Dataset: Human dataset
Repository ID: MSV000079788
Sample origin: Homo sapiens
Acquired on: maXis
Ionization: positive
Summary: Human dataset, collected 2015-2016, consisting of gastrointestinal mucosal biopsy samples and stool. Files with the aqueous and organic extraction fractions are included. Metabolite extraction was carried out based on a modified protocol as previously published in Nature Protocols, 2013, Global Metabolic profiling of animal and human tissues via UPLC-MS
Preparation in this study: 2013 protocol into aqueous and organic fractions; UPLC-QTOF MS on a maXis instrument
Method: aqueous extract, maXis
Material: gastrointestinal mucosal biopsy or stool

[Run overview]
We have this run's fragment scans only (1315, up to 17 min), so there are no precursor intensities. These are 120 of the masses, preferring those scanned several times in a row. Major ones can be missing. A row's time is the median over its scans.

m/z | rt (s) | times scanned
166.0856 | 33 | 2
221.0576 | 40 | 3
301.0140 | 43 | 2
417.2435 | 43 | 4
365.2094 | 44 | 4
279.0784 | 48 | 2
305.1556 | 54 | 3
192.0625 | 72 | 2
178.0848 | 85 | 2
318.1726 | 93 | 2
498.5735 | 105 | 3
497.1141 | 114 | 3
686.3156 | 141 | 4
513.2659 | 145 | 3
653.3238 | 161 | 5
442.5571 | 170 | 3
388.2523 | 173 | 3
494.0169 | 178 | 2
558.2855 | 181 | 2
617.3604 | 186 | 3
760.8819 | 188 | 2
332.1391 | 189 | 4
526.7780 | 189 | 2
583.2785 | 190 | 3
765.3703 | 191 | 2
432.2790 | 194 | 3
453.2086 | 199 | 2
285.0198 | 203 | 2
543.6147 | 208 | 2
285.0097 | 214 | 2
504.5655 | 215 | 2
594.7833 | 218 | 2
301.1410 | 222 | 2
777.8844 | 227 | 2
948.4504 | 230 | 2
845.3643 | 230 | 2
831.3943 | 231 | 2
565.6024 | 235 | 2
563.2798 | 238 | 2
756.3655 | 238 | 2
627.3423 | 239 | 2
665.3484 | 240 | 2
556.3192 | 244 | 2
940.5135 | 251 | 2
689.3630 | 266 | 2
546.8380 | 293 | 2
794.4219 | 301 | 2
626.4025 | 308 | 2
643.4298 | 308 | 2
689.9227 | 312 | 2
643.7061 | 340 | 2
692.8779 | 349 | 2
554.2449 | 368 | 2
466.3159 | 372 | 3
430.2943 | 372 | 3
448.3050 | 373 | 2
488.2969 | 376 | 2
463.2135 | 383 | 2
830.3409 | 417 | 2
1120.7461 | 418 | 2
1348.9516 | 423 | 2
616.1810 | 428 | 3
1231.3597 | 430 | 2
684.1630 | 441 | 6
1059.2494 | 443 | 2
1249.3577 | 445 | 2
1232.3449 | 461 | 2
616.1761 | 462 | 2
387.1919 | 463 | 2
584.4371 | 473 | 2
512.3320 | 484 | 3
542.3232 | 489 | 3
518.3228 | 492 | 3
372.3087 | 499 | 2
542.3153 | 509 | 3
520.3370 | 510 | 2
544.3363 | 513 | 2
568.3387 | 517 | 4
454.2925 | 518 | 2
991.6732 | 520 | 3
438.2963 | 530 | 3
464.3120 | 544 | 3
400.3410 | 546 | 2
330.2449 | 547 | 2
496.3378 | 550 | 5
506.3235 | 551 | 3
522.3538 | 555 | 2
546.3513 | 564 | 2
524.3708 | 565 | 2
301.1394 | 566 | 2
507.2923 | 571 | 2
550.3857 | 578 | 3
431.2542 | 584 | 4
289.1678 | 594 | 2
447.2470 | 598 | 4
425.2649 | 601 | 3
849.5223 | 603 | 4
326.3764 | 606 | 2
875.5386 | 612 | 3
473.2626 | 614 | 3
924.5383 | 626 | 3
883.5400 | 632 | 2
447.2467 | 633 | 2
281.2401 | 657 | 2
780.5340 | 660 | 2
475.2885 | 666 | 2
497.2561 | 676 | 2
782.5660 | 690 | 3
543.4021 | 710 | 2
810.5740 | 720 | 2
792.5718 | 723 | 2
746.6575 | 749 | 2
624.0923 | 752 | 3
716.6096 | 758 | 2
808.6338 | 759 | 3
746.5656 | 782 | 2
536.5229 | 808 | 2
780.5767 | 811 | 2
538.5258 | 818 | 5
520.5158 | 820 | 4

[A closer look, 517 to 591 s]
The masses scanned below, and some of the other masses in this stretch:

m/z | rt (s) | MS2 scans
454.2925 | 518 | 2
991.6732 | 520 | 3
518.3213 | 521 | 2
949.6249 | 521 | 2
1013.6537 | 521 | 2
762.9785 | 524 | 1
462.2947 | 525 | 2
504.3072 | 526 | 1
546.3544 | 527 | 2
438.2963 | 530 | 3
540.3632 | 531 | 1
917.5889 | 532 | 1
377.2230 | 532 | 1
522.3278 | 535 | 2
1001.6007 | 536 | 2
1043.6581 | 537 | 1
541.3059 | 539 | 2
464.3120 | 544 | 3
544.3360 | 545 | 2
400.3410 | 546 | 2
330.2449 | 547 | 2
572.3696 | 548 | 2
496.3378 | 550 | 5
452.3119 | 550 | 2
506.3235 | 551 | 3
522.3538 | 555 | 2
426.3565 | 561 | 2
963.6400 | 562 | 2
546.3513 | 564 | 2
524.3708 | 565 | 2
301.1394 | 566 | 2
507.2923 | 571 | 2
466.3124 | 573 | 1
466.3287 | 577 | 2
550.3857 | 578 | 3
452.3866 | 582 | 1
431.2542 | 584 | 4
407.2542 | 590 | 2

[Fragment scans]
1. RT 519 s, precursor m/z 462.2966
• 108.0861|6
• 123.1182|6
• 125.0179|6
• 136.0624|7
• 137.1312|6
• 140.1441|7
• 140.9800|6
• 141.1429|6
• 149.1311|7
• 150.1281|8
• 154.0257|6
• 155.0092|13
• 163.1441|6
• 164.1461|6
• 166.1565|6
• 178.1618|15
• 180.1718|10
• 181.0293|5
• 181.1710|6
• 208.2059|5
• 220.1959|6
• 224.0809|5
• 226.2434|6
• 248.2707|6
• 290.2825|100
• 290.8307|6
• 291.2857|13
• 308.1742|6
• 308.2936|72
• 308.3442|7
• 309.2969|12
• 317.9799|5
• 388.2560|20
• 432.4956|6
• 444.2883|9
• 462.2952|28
Tentative composition C23H45NO6P+. This scan alone may not settle the call. Estimated probability 0.88.
Assigned peaks:
- 137.1312 C10H17+
- 140.1441 C9H18N+
- 149.1311 C11H17+
- 150.1281 C10H16N+
- 154.0257 C3H9NO4P+
- 155.0092 C3H8O5P+
- 166.1565 C11H20N+
- 180.1718 C12H22N+
- 208.2059 C14H26N+
- 290.2825 C20H36N+
- 308.2936 C20H38NO+
- 388.2560 C20H39NO4P+
- 444.2883 C23H43NO5P+
- 462.2952 C23H45NO6P+ precursor

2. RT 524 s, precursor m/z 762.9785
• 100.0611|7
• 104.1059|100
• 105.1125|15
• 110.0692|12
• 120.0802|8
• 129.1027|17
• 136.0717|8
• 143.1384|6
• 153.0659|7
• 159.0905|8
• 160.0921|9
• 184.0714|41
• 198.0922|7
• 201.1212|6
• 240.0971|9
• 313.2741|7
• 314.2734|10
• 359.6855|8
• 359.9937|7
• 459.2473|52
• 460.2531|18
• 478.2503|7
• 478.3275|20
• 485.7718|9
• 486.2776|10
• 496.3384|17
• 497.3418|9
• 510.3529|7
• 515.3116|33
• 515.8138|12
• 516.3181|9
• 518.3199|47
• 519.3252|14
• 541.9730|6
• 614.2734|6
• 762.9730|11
Fragments with one fitting formula: 105.1125 C3H13N4+, 104.1059 C5H14NO+. Formula: undetermined. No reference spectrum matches.

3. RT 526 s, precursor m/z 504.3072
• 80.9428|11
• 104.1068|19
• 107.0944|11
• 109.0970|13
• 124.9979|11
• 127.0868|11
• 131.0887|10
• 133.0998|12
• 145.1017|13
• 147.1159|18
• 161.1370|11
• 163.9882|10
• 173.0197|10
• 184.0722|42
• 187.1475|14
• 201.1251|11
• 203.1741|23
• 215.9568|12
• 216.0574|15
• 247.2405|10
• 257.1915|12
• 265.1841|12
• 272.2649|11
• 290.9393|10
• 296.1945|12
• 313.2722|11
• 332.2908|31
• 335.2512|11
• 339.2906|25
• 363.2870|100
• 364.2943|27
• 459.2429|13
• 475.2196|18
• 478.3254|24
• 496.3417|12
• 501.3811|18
Tentative composition C25H47NO7P+. Estimated probability 0.61.
Assigned peaks:
- 104.1068 C5H14NO+
- 124.9979 C2H6O4P+
- 133.0998 C10H13+
- 145.1017 C11H13+
- 147.1159 C11H15+
- 173.0197 C3H10O6P+
- 184.0722 C5H15NO4P+
- 187.1475 C14H19+
- 201.1251 C14H17O+
- 247.2405 C18H31+
- 257.1915 C18H25O+
- 296.1945 C13H31NO4P+
- 313.2722 C19H37O3+
- 332.2908 C22H38NO+
- 363.2870 C23H39O3+
- 364.2943 C19H43NO3P+
- 459.2429 C23H40O7P+

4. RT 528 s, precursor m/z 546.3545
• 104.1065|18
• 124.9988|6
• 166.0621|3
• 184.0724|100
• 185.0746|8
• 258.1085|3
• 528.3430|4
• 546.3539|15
Tentatively the lipid LPC 20:3 (C28H52NO7P, [M+H]+). Estimated probability 0.52.
Assigned peaks:
- 104.1065 C5H14NO+
- 124.9988 C2H6O4P+
- 184.0724 C5H15NO4P+
- 528.3430 C28H51NO6P+
- 546.3539 C28H53NO7P+ precursor

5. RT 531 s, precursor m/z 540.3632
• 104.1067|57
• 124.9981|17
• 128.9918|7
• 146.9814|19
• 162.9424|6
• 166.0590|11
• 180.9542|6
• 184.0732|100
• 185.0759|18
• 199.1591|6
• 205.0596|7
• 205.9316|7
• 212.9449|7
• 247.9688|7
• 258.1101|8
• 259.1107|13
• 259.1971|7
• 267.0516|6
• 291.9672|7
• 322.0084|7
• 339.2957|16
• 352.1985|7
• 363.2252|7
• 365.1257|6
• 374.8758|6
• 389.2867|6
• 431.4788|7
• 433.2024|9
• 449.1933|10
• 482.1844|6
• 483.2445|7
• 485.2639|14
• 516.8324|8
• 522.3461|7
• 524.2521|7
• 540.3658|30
Tentative composition C26H55NO8P+. Estimated probability 0.89.
Assigned peaks:
- 104.1067 C5H14NO+
- 124.9981 C2H6O4P+
- 162.9424 C3O6P+
- 180.9542 C3H2O7P+
- 205.0596 C8H14O4P+
- 363.2252 C18H36O5P+
- 540.3658 C26H55NO8P+ precursor

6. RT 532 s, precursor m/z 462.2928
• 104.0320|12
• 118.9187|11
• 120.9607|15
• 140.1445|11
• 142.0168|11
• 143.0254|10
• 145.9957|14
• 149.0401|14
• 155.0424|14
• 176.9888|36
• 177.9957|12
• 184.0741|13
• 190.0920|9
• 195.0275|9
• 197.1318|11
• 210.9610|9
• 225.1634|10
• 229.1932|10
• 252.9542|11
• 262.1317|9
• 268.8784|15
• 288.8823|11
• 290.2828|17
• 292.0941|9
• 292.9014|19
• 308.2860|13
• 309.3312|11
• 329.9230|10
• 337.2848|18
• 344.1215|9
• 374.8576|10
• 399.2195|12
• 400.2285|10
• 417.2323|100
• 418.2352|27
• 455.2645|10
Mass differences fit C2H7N to 417.2323. Fragments with one fitting formula: 140.1445 C9H18N+, 104.0320 C3H6NO3+. Formula: undetermined. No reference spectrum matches.

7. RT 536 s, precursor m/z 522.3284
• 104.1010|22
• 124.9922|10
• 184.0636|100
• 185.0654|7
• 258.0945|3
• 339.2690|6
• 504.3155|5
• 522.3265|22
Tentative formulas, best first: C29H48NO5S+ 0.11. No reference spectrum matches.

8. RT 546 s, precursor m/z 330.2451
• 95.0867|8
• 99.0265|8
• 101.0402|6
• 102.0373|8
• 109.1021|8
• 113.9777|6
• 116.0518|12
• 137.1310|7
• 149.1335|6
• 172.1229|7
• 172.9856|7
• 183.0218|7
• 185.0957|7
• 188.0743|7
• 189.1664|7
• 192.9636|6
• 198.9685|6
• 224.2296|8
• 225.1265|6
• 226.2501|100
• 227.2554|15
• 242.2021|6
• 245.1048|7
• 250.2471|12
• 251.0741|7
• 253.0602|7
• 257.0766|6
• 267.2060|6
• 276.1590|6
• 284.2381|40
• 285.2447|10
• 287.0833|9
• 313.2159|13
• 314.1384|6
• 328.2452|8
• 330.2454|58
Tentative composition C18H36NO2S+. This scan alone may not settle the call. Estimated probability 0.70.
Assigned peaks:
- 95.0867 C7H11+
- 99.0265 C5H7S+
- 101.0402 C5H9S+
- 102.0373 C4H8NS+
- 109.1021 C8H13+
- 116.0518 C5H10NS+
- 137.1310 C10H17+
- 149.1335 C11H17+
- 188.0743 C8H14NO2S+
- 189.1664 C11H25S+
- 226.2501 C15H32N+
- 284.2381 C17H34NS+
- 313.2159 C18H33O2S+
- 330.2454 C18H36NO2S+ precursor

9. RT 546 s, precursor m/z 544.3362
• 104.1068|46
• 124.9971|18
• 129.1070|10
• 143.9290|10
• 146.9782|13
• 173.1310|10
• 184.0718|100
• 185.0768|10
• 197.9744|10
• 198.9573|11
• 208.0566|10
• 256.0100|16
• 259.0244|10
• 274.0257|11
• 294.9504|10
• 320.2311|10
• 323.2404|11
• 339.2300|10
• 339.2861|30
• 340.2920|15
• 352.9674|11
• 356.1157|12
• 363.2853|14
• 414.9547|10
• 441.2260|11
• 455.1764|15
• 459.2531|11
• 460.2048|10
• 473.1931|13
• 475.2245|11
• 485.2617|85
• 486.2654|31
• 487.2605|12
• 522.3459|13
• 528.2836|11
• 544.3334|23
Tentative composition C26H52NNaO7P+. Estimated probability 0.80.
Assigned peaks:
- 104.1068 C5H14NO+
- 197.9744 CH6NNaO7P+
- 320.2311 C16H35NO3P+
- 485.2617 C23H43NaO7P+
- 544.3334 C26H52NNaO7P+ precursor

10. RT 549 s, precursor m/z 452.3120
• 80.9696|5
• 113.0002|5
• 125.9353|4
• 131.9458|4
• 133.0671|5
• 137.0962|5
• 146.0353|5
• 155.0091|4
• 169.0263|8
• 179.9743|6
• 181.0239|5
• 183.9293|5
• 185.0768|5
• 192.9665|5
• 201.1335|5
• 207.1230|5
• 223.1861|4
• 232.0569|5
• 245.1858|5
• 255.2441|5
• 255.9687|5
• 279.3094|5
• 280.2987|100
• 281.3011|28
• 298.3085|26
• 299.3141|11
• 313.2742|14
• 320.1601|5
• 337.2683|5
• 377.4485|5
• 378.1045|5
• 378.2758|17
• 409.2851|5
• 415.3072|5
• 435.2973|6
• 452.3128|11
Tentative composition C22H47NO6P+. Estimated probability 0.79.
Assigned peaks:
- 113.0002 CH6O4P+
- 137.0962 C9H13O+
- 155.0091 C3H8O5P+
- 181.0239 C5H10O5P+
- 280.2987 C19H38N+
- 298.3085 C19H40NO+
- 313.2742 C19H37O3+
- 337.2683 C21H37O3+
- 378.2758 C19H41NO4P+
- 452.3128 C22H47NO6P+ precursor

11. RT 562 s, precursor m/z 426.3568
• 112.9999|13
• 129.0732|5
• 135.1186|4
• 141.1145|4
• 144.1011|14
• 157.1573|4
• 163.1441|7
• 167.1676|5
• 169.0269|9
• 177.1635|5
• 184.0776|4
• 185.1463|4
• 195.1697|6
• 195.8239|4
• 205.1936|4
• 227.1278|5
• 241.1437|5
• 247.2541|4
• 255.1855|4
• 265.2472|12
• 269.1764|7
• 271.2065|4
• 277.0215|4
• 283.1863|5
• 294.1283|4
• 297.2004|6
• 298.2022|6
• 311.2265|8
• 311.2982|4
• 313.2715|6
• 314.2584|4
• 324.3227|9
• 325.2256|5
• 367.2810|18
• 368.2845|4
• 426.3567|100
Tentative composition C25H48NO4+.

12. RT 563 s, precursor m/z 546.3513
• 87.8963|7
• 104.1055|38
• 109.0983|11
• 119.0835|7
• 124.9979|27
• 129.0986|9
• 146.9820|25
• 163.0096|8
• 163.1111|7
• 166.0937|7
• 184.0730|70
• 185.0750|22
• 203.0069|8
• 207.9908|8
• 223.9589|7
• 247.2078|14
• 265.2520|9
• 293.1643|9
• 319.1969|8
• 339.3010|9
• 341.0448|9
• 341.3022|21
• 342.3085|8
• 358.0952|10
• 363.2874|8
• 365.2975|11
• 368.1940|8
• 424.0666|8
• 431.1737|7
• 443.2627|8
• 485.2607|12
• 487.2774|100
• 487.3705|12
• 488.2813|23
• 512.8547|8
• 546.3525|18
Tentatively the lipid LPC 18:0 or its isomer PC O-18:0 (C26H54NO7P, [M+Na]+). Estimated probability 0.58.
Assigned peaks:
- 104.1055 C5H14NO+
- 163.1111 C11H15O+
- 265.2520 C18H33O+
- 341.3022 C21H41O3+
- 487.2774 C23H45NaO7P+
- 546.3525 C26H54NNaO7P+ precursor

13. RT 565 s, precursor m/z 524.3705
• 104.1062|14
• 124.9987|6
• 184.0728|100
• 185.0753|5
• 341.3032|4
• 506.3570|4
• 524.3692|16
Comes out with scan 12, and together they fit one molecule, C26H54NO7P, as [M+Na]+ there and [M+H]+ here. [M+H]+ of LPC 18:0, C26H54NO7P (rule-based lipid annotation).
Assigned peaks:
- 104.1062 C5H14NO+
- 124.9987 C2H6O4P+
- 341.3032 C21H41O3+
- 506.3570 C26H53NO6P+
- 524.3692 C26H55NO7P+ precursor

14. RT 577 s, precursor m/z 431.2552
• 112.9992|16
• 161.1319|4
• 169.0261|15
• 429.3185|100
Tentative composition C22H40O6P+. This ion alone may not settle the call. Much of the strong signal is not assigned to this ion.

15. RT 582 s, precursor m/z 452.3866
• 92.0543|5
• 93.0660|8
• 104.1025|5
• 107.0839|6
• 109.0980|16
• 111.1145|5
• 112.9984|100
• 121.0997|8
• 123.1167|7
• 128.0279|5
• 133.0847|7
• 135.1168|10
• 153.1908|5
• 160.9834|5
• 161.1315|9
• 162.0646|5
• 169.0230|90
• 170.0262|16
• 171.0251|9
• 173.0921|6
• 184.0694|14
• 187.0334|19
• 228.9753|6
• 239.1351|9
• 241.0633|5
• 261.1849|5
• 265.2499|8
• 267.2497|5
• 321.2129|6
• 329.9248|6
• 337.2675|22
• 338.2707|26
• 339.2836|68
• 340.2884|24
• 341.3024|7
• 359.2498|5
Fragments with one fitting formula: 135.1168 C10H15+, 123.1167 C9H15+, 111.1145 C8H15+. Formula: undetermined. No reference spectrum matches.

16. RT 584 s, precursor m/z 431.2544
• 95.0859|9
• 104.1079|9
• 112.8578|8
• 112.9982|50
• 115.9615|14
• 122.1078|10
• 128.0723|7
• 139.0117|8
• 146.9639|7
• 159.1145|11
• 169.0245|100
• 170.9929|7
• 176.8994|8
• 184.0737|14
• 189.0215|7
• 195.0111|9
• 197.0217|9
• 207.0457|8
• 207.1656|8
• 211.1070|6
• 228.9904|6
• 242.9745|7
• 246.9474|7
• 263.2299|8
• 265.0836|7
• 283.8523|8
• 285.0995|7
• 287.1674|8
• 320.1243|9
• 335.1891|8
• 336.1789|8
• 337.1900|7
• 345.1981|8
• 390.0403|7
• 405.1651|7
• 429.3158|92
Fragments with one fitting formula: 139.0117 C5H3N2O3+, 104.1079 C5H14NO+, 95.0859 C7H11+. Formula: undetermined. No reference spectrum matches.

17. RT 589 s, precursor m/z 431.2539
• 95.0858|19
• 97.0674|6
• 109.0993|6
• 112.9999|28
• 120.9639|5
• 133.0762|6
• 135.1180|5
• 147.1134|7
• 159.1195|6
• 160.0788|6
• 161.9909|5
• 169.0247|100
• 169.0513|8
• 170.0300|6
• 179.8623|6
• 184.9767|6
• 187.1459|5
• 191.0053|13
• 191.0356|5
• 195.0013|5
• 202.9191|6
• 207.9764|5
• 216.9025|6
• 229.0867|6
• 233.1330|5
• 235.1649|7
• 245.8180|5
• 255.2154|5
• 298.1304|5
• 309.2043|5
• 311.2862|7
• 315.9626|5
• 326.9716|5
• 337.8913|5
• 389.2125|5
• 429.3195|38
Tentative composition C22H40O6P+. This ion alone may not settle the call. Estimated probability 0.59.
Assigned peaks:
- 95.0858 C7H11+
- 109.0993 C8H13+
- 112.9999 CH6O4P+
- 135.1180 C10H15+
- 169.0247 C4H10O5P+
- 187.1459 C14H19+
- 229.0867 C14H13O3+
- 233.1330 C18H17+

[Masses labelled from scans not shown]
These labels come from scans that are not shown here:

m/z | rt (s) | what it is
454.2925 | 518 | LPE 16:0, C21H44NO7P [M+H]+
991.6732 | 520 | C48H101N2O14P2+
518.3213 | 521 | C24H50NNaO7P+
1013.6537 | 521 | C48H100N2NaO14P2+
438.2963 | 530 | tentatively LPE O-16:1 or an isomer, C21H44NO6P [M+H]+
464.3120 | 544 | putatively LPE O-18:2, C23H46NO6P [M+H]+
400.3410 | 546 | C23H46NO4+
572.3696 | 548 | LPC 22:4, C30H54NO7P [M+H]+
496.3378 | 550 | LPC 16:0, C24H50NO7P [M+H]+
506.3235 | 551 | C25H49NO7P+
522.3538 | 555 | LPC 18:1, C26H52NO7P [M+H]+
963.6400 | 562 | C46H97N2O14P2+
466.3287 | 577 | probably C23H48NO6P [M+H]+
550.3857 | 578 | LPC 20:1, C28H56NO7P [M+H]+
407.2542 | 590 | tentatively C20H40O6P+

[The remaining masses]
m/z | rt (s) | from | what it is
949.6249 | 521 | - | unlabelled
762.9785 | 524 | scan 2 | unlabelled
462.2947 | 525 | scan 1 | tentatively C23H45NO6P+
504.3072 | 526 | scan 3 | tentatively C25H47NO7P+
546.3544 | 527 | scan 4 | tentatively LPC 20:3, C28H52NO7P [M+H]+
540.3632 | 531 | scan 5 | tentatively C26H55NO8P+
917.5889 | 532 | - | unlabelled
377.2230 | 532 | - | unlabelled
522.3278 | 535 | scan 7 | unlabelled
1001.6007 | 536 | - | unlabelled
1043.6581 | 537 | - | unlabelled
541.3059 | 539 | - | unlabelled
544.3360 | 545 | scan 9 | tentatively C26H52NNaO7P+
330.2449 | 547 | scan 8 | tentatively C18H36NO2S+
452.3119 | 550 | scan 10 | tentatively C22H47NO6P+
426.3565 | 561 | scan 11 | tentatively C25H48NO4+
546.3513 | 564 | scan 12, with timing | probably [M+Na]+ of the molecule that gives 524.3708 (LPC 18:0)
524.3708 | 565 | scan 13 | LPC 18:0, C26H54NO7P [M+H]+
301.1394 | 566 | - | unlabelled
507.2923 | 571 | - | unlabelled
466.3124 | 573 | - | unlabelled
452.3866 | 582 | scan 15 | unlabelled
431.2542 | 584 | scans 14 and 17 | tentatively C22H40O6P+ (the spectrum may be mixed)

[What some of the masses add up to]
- At 565 s, 2 masses probably come from one molecule, LPC 18:0 (C26H54NO7P): 524.3708 [M+H]+ and 546.3513 [M+Na]+.